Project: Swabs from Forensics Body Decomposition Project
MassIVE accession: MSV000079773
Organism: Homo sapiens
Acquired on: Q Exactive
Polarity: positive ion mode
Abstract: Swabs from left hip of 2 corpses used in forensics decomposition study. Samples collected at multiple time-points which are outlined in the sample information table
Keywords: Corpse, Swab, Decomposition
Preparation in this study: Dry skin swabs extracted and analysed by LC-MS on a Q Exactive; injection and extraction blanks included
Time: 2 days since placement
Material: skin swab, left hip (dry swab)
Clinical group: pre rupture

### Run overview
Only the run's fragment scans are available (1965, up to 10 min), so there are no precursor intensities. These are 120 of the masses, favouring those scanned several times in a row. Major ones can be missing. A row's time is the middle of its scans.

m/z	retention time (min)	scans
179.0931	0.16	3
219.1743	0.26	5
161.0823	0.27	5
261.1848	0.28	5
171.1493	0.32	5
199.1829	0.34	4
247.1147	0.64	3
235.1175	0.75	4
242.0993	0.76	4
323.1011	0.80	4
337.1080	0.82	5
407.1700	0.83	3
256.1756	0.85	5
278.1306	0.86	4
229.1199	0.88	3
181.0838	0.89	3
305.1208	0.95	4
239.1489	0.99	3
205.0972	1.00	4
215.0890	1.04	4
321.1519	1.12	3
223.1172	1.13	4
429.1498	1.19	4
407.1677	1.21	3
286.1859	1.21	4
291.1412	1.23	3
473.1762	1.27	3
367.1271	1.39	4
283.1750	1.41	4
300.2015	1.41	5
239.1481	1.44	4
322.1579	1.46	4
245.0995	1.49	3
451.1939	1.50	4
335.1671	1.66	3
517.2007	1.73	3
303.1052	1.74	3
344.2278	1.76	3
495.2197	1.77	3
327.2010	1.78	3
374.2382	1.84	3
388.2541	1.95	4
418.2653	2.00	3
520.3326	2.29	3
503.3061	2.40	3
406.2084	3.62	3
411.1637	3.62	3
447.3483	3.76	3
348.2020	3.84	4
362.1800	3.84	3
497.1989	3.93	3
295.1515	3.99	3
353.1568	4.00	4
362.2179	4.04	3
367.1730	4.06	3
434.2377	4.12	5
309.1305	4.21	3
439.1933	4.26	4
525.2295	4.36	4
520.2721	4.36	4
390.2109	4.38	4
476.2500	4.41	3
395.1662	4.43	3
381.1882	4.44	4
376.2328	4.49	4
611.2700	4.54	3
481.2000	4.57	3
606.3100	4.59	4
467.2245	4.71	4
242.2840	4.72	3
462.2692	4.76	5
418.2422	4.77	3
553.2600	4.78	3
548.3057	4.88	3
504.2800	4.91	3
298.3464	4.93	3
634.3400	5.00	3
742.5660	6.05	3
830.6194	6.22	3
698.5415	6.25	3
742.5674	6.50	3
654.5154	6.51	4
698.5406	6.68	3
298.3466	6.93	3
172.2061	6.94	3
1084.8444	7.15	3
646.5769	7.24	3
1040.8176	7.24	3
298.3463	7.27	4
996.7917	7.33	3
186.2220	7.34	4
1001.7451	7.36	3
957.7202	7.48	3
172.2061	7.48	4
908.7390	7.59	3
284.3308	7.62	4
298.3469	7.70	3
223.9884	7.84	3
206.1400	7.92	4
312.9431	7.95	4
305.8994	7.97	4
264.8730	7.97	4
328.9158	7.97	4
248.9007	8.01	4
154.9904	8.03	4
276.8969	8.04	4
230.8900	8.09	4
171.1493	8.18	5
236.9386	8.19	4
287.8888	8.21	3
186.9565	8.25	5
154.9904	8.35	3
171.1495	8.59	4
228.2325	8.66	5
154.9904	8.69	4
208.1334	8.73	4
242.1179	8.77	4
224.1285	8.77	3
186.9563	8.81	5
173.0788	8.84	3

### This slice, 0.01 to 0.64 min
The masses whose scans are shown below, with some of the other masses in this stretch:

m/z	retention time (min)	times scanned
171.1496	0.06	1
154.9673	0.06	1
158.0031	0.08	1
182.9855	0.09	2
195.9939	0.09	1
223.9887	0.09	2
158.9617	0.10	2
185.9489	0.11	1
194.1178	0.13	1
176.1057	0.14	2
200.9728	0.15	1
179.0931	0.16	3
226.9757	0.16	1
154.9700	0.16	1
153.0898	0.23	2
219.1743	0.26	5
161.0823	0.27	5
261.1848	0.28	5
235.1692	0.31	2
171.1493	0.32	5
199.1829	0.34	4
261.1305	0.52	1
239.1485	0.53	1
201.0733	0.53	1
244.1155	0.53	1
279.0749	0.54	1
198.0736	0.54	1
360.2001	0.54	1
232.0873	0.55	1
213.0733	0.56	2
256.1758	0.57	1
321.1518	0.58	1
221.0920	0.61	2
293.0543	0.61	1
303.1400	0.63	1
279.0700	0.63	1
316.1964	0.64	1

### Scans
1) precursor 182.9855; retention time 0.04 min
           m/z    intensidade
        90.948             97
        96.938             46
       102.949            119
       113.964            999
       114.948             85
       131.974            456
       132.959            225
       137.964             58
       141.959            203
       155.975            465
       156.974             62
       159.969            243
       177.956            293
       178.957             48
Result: Likely inorganic or metal-containing ion. Estimated probability 0.80.

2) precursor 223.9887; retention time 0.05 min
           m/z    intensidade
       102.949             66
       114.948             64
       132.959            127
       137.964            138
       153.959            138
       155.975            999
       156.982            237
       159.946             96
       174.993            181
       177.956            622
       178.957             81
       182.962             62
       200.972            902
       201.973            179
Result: Likely inorganic or metal-containing ion. Estimated probability 0.80.

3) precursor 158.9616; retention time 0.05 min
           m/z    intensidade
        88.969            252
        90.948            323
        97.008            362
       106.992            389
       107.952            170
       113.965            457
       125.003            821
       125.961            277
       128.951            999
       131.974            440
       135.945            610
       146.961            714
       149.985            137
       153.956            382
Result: Likely salt cluster ion. Estimated probability 0.80.

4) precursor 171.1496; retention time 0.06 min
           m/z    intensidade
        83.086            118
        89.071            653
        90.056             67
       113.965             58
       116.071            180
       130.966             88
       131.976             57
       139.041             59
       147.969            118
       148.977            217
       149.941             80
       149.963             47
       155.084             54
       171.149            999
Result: Likely formula C9H18N2O ([M+H]+, ion C9H19N2O+). Estimated probability 0.86.

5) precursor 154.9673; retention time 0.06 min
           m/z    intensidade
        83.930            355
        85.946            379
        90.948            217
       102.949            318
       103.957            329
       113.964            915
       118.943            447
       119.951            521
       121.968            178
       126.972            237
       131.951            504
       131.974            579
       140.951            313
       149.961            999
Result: Likely inorganic or metal-containing ion. Estimated probability 0.80.

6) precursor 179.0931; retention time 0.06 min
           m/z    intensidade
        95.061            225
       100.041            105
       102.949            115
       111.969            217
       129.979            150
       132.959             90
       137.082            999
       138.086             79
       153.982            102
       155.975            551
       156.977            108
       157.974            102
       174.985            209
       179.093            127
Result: Ion formula probably C8H11N4O+. A better scan would help confirm this. Much of the strong signal is not assigned to this ion.

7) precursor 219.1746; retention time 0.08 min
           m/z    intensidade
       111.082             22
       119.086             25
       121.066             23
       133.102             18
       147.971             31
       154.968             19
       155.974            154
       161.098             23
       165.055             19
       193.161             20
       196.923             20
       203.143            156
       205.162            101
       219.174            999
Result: The ion is C15H23O+. A better scan would help confirm this.

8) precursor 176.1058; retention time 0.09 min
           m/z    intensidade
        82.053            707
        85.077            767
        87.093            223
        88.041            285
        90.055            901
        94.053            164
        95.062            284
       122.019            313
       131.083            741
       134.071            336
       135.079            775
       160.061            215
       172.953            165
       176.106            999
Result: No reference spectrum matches. No formula scored well. By mass alone: 134.071 C7H8N3+.

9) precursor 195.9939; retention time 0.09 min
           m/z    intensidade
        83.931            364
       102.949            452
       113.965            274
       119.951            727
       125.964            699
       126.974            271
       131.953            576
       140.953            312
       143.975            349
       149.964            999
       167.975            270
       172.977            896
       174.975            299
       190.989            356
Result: Likely inorganic or metal-containing ion. Estimated probability 0.80.

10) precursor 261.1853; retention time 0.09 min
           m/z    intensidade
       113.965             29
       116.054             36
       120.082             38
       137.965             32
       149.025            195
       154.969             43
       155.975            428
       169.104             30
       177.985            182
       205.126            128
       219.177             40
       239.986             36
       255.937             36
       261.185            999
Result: Ion formula probably C17H25O2+. This spectrum alone may not be enough to confirm it.

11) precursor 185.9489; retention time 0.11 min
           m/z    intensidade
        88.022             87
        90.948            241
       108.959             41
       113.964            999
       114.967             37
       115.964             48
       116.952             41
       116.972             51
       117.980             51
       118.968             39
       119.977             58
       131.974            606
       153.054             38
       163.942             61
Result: Likely inorganic or metal-containing ion. Estimated probability 0.80.

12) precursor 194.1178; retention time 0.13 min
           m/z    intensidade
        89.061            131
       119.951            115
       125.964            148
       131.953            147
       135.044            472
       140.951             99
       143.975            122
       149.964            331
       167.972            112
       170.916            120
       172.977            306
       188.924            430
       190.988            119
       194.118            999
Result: Ion formula probably C11H16NO2+. Much of the strong signal is not assigned to this ion.

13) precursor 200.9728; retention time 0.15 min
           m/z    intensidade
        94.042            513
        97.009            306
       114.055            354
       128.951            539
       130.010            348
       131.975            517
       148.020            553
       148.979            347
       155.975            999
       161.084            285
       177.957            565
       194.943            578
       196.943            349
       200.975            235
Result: Likely inorganic or metal-containing ion. Estimated probability 0.65.

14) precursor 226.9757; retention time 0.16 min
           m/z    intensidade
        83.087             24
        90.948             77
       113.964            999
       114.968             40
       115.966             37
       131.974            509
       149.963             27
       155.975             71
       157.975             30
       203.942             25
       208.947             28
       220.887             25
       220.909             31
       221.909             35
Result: Likely inorganic or metal-containing ion. Estimated probability 0.80.

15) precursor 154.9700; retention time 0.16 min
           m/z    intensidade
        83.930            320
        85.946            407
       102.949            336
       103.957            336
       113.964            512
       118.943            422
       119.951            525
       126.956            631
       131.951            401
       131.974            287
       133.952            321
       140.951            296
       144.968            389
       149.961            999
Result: Likely inorganic or metal-containing ion. Estimated probability 0.65.

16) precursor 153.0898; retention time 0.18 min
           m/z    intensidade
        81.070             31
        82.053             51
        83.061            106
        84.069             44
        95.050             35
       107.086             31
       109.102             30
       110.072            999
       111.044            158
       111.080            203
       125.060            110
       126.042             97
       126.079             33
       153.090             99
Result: Assigned product ions: 125.060 C7H9O2+, 111.080 C7H11O+, 111.044 C6H7O2+. Likely formula C9H12O2 ([M+H]+, ion C9H13O2+).

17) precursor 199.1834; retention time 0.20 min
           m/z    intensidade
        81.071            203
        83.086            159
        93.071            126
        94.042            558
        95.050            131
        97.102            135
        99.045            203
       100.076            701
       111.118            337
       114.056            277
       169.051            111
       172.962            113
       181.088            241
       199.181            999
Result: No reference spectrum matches. No formula scored well.

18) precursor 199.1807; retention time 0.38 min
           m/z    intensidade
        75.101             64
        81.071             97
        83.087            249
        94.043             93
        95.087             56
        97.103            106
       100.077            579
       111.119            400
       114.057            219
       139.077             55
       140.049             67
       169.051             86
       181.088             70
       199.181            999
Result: Ion formula probably C11H23N2O+. This spectrum alone may not be enough to confirm it.

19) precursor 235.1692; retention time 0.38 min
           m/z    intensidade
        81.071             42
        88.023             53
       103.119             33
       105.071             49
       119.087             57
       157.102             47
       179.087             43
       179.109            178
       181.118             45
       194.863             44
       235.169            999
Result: Ion formula probably C15H23O2+.

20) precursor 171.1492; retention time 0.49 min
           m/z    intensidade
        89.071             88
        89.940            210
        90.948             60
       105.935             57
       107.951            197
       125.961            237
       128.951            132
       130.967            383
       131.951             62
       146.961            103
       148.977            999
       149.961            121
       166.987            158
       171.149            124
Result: Ion formula probably C9H19N2O+. Much of the strong signal is not assigned to this ion.

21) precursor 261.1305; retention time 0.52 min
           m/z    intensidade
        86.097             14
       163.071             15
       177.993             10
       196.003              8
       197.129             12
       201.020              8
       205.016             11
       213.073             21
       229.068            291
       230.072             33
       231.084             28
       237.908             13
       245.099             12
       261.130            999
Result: The ion is C10H22NaO6+. Another ion of the same compound would help confirm this.

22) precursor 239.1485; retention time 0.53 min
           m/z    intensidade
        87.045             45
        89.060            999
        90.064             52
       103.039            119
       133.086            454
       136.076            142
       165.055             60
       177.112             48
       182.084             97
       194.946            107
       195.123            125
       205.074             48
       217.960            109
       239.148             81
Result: Tentatively pentaethylene glycol, OCCOCCOCCOCCOCCO or a related isomer (C10H22O6, [M+H]+). A better scan would help confirm this. Estimated probability 0.54.
Candidates for C10H22O6 [M+H]+, with the chance of each: 0.40 pentaethylene glycol, OCCOCCOCCOCCOCCO; 0.60 none of these

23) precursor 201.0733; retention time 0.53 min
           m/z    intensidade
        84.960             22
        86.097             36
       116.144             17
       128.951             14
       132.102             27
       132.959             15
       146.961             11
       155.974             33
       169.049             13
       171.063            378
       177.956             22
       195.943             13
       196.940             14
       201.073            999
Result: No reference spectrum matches. No formula scored well. Precursor loses CH2O to 171.063.

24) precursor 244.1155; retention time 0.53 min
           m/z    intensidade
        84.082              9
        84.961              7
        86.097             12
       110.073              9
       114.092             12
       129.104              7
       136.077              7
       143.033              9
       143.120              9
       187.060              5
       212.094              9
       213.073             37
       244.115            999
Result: Ion formula probably C9H19NNaO5+. Another ion of the same compound would help confirm this. Estimated probability 0.69.

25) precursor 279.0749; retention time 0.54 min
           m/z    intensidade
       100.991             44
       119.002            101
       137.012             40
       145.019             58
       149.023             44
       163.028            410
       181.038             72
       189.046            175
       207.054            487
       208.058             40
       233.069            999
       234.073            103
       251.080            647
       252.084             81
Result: Likely metal adduct ion. Estimated probability 0.60.

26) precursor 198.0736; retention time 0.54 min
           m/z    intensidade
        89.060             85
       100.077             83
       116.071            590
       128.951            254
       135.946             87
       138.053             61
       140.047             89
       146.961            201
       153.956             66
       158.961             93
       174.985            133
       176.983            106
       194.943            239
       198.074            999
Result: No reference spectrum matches. No formula scored well. Precursor loses C2H4O2 to 138.053. By mass alone: 116.071 C5H10NO2+, 89.060 C4H9O2+.

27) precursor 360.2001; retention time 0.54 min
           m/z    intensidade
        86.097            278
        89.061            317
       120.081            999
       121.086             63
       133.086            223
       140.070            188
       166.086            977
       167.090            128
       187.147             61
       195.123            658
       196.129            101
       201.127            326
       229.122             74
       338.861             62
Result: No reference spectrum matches. Ranked ion formulas (unconfirmed): C17H30NO7+, score 0.15. By mass alone: 120.081 C8H10N+, 86.097 C5H12N+.

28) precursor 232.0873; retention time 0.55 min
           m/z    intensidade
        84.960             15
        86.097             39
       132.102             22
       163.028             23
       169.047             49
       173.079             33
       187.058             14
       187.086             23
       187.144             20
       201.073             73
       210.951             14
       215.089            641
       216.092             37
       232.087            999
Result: Ion formula probably C8H16NaO6+. The selected precursor is its M+1 isotope peak.

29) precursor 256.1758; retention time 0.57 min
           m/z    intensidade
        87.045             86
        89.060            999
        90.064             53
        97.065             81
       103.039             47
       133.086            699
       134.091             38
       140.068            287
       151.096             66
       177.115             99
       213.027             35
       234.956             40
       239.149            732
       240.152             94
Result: Appears at about the same time as scan 22, and together they fit one molecule, C10H22O6, as [M+H]+ there and [M+NH4]+ here. Likely pentaethylene glycol, OCCOCCOCCOCCOCCO (C10H22O6, [M+NH4]+). Estimated probability 0.88. Class: Organooxygen compounds.
Candidates for C10H22O6 [M+NH4]+, with the chance of each: 0.88 pentaethylene glycol, OCCOCCOCCOCCOCCO; 0.12 none of these

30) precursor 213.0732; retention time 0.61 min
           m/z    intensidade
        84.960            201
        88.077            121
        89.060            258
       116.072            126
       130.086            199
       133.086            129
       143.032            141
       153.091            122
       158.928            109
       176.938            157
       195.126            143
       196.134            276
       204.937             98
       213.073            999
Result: Ion formula probably C8H14NaO5+. Another ion of the same compound would help confirm this.

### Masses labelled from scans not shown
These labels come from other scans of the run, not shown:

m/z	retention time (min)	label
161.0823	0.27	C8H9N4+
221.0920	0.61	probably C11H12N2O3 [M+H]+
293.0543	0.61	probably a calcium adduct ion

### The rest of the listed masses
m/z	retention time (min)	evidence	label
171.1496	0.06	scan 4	probably C9H18N2O [M+H]+
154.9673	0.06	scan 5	probably an inorganic or metal-containing ion
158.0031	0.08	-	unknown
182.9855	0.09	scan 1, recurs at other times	probably an inorganic or metal-containing ion (perhaps background, or a peak's tail)
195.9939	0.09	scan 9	probably an inorganic or metal-containing ion
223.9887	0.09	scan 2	probably an inorganic or metal-containing ion
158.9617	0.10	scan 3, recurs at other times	probably a salt cluster ion (perhaps background, or a peak's tail)
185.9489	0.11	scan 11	probably an inorganic or metal-containing ion
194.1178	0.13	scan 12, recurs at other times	tentatively C11H16NO2+ (the spectrum may be mixed) (perhaps background, or a peak's tail)
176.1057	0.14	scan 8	unknown
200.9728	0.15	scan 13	probably an inorganic or metal-containing ion
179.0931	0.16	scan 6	tentatively C8H11N4O+ (the spectrum may be mixed)
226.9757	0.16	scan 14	probably an inorganic or metal-containing ion
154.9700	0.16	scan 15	probably an inorganic or metal-containing ion
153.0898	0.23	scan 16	probably C9H12O2 [M+H]+
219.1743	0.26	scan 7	probably C15H23O+
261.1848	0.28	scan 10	tentatively C17H25O2+
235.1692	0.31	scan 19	tentatively C15H23O2+
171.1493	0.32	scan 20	tentatively C9H19N2O+ (the spectrum may be mixed)
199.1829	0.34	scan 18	tentatively C11H23N2O+
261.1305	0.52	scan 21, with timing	probably [M+Na]+ of the molecule that gives 256.1758 (likely pentaethylene glycol), usually a lab contaminant
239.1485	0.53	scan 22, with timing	probably [M+H]+ of the molecule that gives 256.1758 (likely pentaethylene glycol), usually a lab contaminant
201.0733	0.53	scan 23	unknown
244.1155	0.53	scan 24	tentatively C9H19NNaO5+
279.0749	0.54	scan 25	probably a metal adduct ion
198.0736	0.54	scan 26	unknown
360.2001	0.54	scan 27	unknown
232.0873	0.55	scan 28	perhaps an isotope peak of C8H16NaO6+
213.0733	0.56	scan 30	tentatively C8H14NaO5+
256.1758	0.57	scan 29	likely pentaethylene glycol, C10H22O6 [M+NH4]+, usually a lab contaminant
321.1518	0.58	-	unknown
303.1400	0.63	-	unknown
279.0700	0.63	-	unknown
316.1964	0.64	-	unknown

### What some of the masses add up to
- At 0.57 min, 3 masses probably come from one molecule, likely pentaethylene glycol (C10H22O6), usually a lab contaminant: 256.1758 [M+NH4]+, 239.1485 [M+H]+ and 261.1305 [M+Na]+.